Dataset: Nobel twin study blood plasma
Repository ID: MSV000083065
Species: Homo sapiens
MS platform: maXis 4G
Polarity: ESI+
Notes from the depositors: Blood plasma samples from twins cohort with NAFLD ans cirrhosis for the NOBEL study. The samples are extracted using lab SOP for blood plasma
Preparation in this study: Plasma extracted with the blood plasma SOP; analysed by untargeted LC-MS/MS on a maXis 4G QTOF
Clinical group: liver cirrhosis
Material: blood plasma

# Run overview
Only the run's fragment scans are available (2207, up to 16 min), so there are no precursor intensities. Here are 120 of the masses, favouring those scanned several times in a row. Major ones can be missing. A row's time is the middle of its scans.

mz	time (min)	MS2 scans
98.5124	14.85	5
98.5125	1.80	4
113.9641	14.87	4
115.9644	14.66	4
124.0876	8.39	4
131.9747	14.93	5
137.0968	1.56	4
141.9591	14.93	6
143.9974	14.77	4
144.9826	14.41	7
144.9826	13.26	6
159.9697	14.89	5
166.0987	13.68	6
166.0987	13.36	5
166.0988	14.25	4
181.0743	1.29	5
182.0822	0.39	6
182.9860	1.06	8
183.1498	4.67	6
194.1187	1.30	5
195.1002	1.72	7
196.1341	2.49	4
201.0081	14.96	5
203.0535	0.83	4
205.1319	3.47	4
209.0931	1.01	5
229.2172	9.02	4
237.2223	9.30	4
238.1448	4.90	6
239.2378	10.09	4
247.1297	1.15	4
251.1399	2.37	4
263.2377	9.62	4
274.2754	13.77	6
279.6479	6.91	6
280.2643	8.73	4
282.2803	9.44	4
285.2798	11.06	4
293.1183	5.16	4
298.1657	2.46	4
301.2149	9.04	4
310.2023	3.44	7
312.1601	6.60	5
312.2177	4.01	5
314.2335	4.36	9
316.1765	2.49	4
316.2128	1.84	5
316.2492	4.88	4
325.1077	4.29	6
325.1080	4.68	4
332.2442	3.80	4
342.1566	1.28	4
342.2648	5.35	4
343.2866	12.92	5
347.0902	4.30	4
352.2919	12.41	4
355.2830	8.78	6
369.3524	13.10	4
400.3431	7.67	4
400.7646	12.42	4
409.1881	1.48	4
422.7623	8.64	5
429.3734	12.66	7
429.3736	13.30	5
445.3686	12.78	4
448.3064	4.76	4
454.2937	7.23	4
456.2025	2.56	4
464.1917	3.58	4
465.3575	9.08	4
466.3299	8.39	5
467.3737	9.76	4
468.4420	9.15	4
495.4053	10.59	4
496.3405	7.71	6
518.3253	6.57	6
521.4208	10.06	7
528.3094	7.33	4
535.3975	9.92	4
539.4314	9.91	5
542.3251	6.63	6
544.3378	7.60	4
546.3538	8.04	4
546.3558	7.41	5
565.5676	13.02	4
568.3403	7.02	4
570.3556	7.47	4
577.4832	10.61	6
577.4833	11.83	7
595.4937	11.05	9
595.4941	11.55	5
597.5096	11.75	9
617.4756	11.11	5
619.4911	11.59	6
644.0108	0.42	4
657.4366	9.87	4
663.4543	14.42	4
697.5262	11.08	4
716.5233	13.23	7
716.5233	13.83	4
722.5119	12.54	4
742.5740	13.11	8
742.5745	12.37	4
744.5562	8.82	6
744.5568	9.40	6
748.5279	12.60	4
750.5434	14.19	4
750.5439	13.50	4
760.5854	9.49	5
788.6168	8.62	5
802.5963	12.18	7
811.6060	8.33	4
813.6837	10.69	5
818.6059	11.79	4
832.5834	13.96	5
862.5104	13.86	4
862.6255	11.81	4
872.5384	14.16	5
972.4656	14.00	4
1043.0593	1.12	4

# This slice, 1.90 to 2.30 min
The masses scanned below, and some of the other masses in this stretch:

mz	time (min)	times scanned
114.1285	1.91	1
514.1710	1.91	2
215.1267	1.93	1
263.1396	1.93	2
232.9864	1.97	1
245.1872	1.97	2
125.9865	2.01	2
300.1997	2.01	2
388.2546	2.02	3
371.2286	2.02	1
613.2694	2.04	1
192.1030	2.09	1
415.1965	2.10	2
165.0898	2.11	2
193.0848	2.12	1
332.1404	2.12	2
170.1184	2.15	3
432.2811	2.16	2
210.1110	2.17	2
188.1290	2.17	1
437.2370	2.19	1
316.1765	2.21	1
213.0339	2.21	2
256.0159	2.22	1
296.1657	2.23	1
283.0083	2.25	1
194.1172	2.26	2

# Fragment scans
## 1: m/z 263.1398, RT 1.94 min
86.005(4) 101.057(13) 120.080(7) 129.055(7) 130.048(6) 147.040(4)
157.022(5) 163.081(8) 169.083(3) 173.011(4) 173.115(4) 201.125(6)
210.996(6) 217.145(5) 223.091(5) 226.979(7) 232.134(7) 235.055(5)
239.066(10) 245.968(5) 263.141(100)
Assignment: Ion formula probably C14H19N2O3+. A better scan would help confirm this.

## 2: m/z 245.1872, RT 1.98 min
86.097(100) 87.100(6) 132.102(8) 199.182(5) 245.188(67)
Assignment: Likely formula C12H24N2O3 ([M+H]+, ion C12H25N2O3+). (p = 0.99). Likely class: Carboxylic acids and derivatives.
Fragment ions:
- 86.097 C5H12N+
- 132.102 C6H14NO2+
- 199.182 C11H23N2O+ (loss of CH2O2)
- 245.188 C12H25N2O3+ (precursor)
Structure candidates for C12H24N2O3 [M+H]+, most likely first:
- Isoleucylisoleucine, CCC(C)C(N)C(=O)NC(C(=O)O)C(C)CC, p=6%
- Leucylleucine, CC(C)CC(N)C(=O)NC(CC(C)C)C(=O)O, p=5%
- H-Leu-Ile-OH, CCC(C)C(NC(=O)C(N)CC(C)C)C(=O)O, p=5%
- H-Ile-Leu-OH, CCC(C)C(N)C(=O)NC(CC(C)C)C(=O)O, p=4%
- none of these, p=80%

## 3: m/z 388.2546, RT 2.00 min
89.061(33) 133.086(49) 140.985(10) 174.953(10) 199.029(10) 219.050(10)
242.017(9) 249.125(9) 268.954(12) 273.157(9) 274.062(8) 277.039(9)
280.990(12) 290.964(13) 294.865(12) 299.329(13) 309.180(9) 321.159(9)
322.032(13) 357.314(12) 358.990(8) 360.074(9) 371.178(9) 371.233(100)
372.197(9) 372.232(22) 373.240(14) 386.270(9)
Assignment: Composition C16H38NO9+; not identified further. A better scan would help confirm this.

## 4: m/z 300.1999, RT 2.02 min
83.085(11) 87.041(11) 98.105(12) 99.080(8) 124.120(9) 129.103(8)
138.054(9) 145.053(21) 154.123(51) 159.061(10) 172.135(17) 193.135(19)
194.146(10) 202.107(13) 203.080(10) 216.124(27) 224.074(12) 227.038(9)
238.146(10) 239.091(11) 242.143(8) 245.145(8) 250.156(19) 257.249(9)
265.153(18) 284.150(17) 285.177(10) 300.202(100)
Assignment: By mass alone: 172.135 C9H18NO2+, 129.103 C6H13N2O+, 83.085 C6H11+.

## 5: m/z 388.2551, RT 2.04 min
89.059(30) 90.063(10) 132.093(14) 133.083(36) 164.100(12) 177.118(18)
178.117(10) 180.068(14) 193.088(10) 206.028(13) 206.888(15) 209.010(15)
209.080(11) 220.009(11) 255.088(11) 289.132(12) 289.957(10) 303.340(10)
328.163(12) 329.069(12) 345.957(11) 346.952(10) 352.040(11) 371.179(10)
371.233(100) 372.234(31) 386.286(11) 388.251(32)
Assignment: Ion formula probably C16H38NO9+.

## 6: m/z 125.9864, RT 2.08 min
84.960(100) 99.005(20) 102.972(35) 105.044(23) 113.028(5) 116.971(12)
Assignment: Probably not a sample metabolite as such: calcium adduct ion, CaC3H4NO2+. A better scan would help confirm this. (p = 0.80)

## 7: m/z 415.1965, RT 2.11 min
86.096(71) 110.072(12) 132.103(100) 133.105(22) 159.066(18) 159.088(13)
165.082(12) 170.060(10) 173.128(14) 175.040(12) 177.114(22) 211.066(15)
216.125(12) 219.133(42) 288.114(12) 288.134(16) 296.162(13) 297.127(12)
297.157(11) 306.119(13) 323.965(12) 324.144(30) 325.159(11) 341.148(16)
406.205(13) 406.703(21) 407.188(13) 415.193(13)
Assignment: By mass alone: 132.103 C6H14NO2+, 86.096 C5H12N+.

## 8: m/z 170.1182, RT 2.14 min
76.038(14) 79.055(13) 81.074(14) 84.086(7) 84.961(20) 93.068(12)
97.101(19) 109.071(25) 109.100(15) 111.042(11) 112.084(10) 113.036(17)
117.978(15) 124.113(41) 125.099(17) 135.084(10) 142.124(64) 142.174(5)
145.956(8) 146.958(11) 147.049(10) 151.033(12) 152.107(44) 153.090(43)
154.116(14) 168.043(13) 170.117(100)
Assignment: Likely formula C9H15NO2 ([M+H]+, ion C9H16NO2+).

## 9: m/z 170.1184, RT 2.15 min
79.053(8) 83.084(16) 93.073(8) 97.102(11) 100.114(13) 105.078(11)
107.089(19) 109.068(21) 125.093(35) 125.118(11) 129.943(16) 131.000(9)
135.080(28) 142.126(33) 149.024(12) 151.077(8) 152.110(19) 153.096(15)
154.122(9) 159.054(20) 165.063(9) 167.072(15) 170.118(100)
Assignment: Composition C9H16NO2+; not identified further.

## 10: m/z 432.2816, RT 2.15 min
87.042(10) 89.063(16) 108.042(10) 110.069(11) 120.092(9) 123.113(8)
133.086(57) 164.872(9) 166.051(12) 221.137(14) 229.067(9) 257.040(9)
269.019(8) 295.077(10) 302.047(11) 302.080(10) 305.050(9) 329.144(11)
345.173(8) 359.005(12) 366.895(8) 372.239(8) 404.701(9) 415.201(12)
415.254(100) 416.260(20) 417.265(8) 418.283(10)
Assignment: Likely Nonaethylene glycol, OCCOCCOCCOCCOCCOCCOCCOCCOCCO (C18H38O10, [M+NH4]+). (p = 0.79). Likely class: Organooxygen compounds. A better scan would help confirm this.
Fragment ions:
- 133.086 C6H13O3+ (*CCOCCOCCO)
- 166.051 C8H8NO3+
- 415.254 C18H39O10+ (loss of NH3)
Structure candidates for C18H38O10 [M+NH4]+, most likely first:
- Nonaethylene glycol, OCCOCCOCCOCCOCCOCCOCCOCCOCCO, p=79%
- none of these, p=21%

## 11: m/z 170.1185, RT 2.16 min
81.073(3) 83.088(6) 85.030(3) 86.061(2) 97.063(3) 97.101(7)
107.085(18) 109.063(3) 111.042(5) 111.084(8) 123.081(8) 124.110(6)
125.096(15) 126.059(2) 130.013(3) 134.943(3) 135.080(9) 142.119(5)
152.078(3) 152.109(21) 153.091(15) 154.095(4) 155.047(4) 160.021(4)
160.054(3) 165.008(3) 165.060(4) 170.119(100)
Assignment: Likely formula C9H15NO2 ([M+H]+, ion C9H16NO2+). A better scan would help confirm this. (p = 0.74).
Fragment ions:
- 85.030 C4H5O2+ (loss of C5H11N)
- 86.061 C4H8NO+ (loss of C5H8O)
- 97.101 C7H13+ (loss of C2H3NO2)
- 107.085 C8H11+ (loss of CH5NO2)
- 123.081 C8H11O+ (loss of CH5NO)
- 125.096 C8H13O+ (loss of CH3NO)
- 135.080 C9H11O+ (loss of H2O + NH3)
- 152.109 C9H14NO+ (loss of H2O)
- 153.091 C9H13O2+ (loss of NH3)
- 170.119 C9H16NO2+ (precursor)
Structure candidates, most likely first:
- 8-amino-7-oxononanoic acid, CC(N)C(=O)CCCCCC(=O)O as [M+H-H2O]+, p=19%
- 9-amino-9-oxononanoic acid, NC(=O)CCCCCCCC(=O)O as [M+H-H2O]+, p=3%
- 1-(aminomethyl)-5-methyl-8-oxabicyclo[3.2.1]octan-3-one, CC12CCC(CN)(CC(=O)C1)O2 as [M+H]+, p=3%
- none of these, p=75%

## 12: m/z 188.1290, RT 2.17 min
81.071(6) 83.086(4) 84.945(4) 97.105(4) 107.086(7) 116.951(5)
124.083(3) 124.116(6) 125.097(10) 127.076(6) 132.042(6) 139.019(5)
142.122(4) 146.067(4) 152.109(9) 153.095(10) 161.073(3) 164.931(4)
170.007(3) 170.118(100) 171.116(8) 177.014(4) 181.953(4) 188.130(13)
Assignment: Likely formula C9H17NO3 ([M+H]+, ion C9H18NO3+). (p = 0.93). Likely class: Fatty Acyls.
Fragment ions:
- 81.071 C6H9+
- 83.086 C6H11+
- 107.086 C8H11+
- 125.097 C8H13O+ (loss of CH5NO2)
- 127.076 C7H11O2+ (loss of C2H7NO)
- 152.109 C9H14NO+ (loss of 2 H2O)
- 170.118 C9H16NO2+ (loss of H2O)
- 188.130 C9H18NO3+ (precursor)
Structure candidates for C9H17NO3 [M+H]+, most likely first:
- 9-amino-9-oxononanoic acid, NC(=O)CCCCCCCC(=O)O, p=24%
- 3-(2-amino-2-oxoethyl)-5-methylhexanoic acid, CC(C)CC(CC(N)=O)CC(=O)O, p=5%
- none of these, p=71%

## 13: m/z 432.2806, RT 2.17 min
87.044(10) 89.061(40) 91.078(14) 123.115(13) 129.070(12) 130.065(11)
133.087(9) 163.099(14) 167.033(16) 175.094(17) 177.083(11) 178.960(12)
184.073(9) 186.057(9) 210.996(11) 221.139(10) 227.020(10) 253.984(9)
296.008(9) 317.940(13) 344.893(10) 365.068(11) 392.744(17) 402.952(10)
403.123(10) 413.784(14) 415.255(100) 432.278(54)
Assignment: Likely Nonaethylene glycol, OCCOCCOCCOCCOCCOCCOCCOCCOCCO (C18H38O10, [M+NH4]+). (p = 0.80). Likely class: Organooxygen compounds. A better scan would help confirm this.
Fragment ions:
- 87.044 C4H7O2+
- 89.061 C4H9O2+ (*CCOCCO)
- 129.070 C10H9+
- 133.087 C6H13O3+ (*CCOCCOCCO)
- 167.033 C8H7O4+
- 221.139 C10H21O5+ (*CCOCCOCCOCCOCCO)
- 415.255 C18H39O10+ (loss of NH3)
- 432.278 C18H42NO10+ (precursor)
Structure candidates for C18H38O10 [M+NH4]+, most likely first:
- Nonaethylene glycol, OCCOCCOCCOCCOCCOCCOCCOCCOCCO, p=80%
- none of these, p=20%

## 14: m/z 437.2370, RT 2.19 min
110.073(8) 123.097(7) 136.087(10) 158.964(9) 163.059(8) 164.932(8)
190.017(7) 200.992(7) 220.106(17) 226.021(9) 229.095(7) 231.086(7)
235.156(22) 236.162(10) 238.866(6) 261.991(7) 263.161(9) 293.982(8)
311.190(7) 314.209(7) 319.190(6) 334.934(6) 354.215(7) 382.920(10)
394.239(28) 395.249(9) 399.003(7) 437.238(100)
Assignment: Elutes with scan 10, and the two masses fit one molecule, C18H38O10, as [M+NH4]+ there and [M+Na]+ here. So this ion is probably C18H38NaO10+.

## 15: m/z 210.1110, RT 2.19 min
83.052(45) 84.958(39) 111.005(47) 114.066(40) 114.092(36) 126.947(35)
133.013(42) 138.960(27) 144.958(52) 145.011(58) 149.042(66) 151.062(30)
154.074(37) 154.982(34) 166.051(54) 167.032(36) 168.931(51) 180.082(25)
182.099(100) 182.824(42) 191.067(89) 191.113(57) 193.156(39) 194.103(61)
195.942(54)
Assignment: Elutes with scan 12, and together they fit one molecule, C9H17NO3, as [M+H]+ there and [M+Na]+ here. So this ion is probably C9H17NNaO3+.

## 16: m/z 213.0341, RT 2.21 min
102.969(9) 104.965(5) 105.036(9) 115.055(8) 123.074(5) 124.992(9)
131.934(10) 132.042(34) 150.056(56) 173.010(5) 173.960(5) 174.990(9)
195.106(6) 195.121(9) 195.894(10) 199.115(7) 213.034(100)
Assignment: Tentatively Zonisamide, NS(=O)(=O)Cc1noc2ccccc12 (C8H8N2O3S, [M+H]+).

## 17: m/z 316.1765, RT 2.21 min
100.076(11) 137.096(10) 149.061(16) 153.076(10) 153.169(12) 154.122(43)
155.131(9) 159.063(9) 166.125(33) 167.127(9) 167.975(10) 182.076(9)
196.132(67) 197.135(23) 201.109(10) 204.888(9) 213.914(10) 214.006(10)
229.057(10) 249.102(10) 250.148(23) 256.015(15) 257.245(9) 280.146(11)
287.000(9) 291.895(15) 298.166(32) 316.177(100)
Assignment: Ion formula probably C15H26NO6+. This ion alone may not settle the call.

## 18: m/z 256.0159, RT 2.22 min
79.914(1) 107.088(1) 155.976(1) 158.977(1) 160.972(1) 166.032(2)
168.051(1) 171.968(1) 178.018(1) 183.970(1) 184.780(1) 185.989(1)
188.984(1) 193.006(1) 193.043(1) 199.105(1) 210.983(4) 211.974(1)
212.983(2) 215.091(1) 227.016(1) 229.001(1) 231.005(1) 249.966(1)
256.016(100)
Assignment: Composition C9H8Cl2N5+; not identified further.

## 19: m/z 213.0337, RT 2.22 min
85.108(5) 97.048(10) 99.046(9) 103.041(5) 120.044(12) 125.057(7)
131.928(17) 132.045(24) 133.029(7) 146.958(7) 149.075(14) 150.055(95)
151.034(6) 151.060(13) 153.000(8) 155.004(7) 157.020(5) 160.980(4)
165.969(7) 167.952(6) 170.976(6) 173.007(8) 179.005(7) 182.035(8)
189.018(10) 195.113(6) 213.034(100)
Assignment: Tentatively Zonisamide, NS(=O)(=O)Cc1noc2ccccc12 (C8H8N2O3S, [M+H]+). (p = 0.56). Likely class: Benzofurans.
Fragment ions:
- 120.044 C7H6NO+ (loss of CH3NO2S)
- 132.045 C8H6NO+ (loss of H3NO2S)
- 133.029 C8H5O2+ (loss of H4N2OS)
- 150.055 C8H8NO2+ (loss of HNOS)
- 151.034 C7H7N2S+ (loss of CH2O3)
- 153.000 C7H5O2S+ (loss of CH4N2O)
- 213.034 C8H9N2O3S+ (precursor)
Structure candidates for C8H8N2O3S [M+H]+, most likely first:
- Zonisamide, NS(=O)(=O)Cc1noc2ccccc12, p=56%
- none of these, p=44%

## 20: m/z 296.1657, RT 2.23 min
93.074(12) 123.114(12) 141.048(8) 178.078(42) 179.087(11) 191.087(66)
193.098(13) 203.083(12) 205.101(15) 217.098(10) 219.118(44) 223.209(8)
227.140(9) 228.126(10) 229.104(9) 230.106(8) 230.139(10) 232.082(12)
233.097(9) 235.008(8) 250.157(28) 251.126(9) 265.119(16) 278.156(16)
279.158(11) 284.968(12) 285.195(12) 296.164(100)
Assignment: Composition C19H22NO2+; not identified further.

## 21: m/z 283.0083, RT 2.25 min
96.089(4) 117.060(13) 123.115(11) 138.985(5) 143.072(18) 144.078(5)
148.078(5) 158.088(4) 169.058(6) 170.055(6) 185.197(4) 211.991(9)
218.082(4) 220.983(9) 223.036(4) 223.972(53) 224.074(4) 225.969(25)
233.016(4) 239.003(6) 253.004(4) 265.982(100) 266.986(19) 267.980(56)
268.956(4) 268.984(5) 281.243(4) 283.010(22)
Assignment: Likely formula C11H11BrN2O2 ([M+H]+, ion C11H12BrN2O2+). (p = 0.92). Likely class: Indoles and derivatives.
Fragment ions:
- 223.972 C9H7BrNO+ (loss of C2H5NO)
- 265.982 C11H9BrNO2+ (loss of NH3)
- 283.010 C11H12BrN2O2+ (precursor)
Structure candidates for C11H11BrN2O2 [M+H]+, most likely first:
- 5-Bromo-tryptophan, NC(Cc1c[nH]c2ccc(Br)cc12)C(=O)O, p=11%
- 2-amino-3-(6-bromo-1H-indol-3-yl)propanoic acid, NC(Cc1c[nH]c2cc(Br)ccc12)C(=O)O, p=11%
- none of these, p=78%

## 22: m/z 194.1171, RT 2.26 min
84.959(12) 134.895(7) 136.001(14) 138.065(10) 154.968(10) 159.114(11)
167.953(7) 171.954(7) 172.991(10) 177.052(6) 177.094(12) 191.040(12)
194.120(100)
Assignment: Ion formula probably C11H16NO2+. A better scan would help confirm this.

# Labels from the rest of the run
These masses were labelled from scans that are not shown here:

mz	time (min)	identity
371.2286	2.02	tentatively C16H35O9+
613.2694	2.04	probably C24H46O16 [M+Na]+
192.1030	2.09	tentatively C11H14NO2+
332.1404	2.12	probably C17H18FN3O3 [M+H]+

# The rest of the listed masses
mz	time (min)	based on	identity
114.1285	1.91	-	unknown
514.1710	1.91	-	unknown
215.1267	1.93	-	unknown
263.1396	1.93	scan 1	tentatively C14H19N2O3+
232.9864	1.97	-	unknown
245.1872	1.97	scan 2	probably C12H24N2O3 [M+H]+
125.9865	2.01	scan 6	probably a calcium adduct ion
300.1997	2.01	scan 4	unknown
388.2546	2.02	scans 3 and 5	probably C16H38NO9+
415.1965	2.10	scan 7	unknown
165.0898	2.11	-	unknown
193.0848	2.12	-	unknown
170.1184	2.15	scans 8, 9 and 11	probably C9H15NO2 [M+H]+
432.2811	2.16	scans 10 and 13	likely Nonaethylene glycol, C18H38O10 [M+NH4]+, usually a lab contaminant
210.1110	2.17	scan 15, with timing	probably [M+Na]+ of the molecule that gives 188.1290 (C9H17NO3)
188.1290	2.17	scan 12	probably C9H17NO3 [M+H]+
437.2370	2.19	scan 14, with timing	probably [M+Na]+ of the molecule that gives 432.2811 (likely Nonaethylene glycol), usually a lab contaminant
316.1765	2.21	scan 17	tentatively C15H26NO6+
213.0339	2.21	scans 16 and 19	tentatively Zonisamide, C8H8N2O3S [M+H]+
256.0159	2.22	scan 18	probably C9H8Cl2N5+
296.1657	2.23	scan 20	probably C19H22NO2+
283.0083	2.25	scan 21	probably C11H11BrN2O2 [M+H]+
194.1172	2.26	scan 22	tentatively C11H16NO2+

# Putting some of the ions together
- At 2.16 min, 2 masses probably come from one molecule, likely Nonaethylene glycol (C18H38O10), usually a lab contaminant: 432.2811 [M+NH4]+ and 437.2370 [M+Na]+.
- At 2.17 min, 2 masses probably come from one molecule, C9H17NO3: 188.1290 [M+H]+ and 210.1110 [M+Na]+.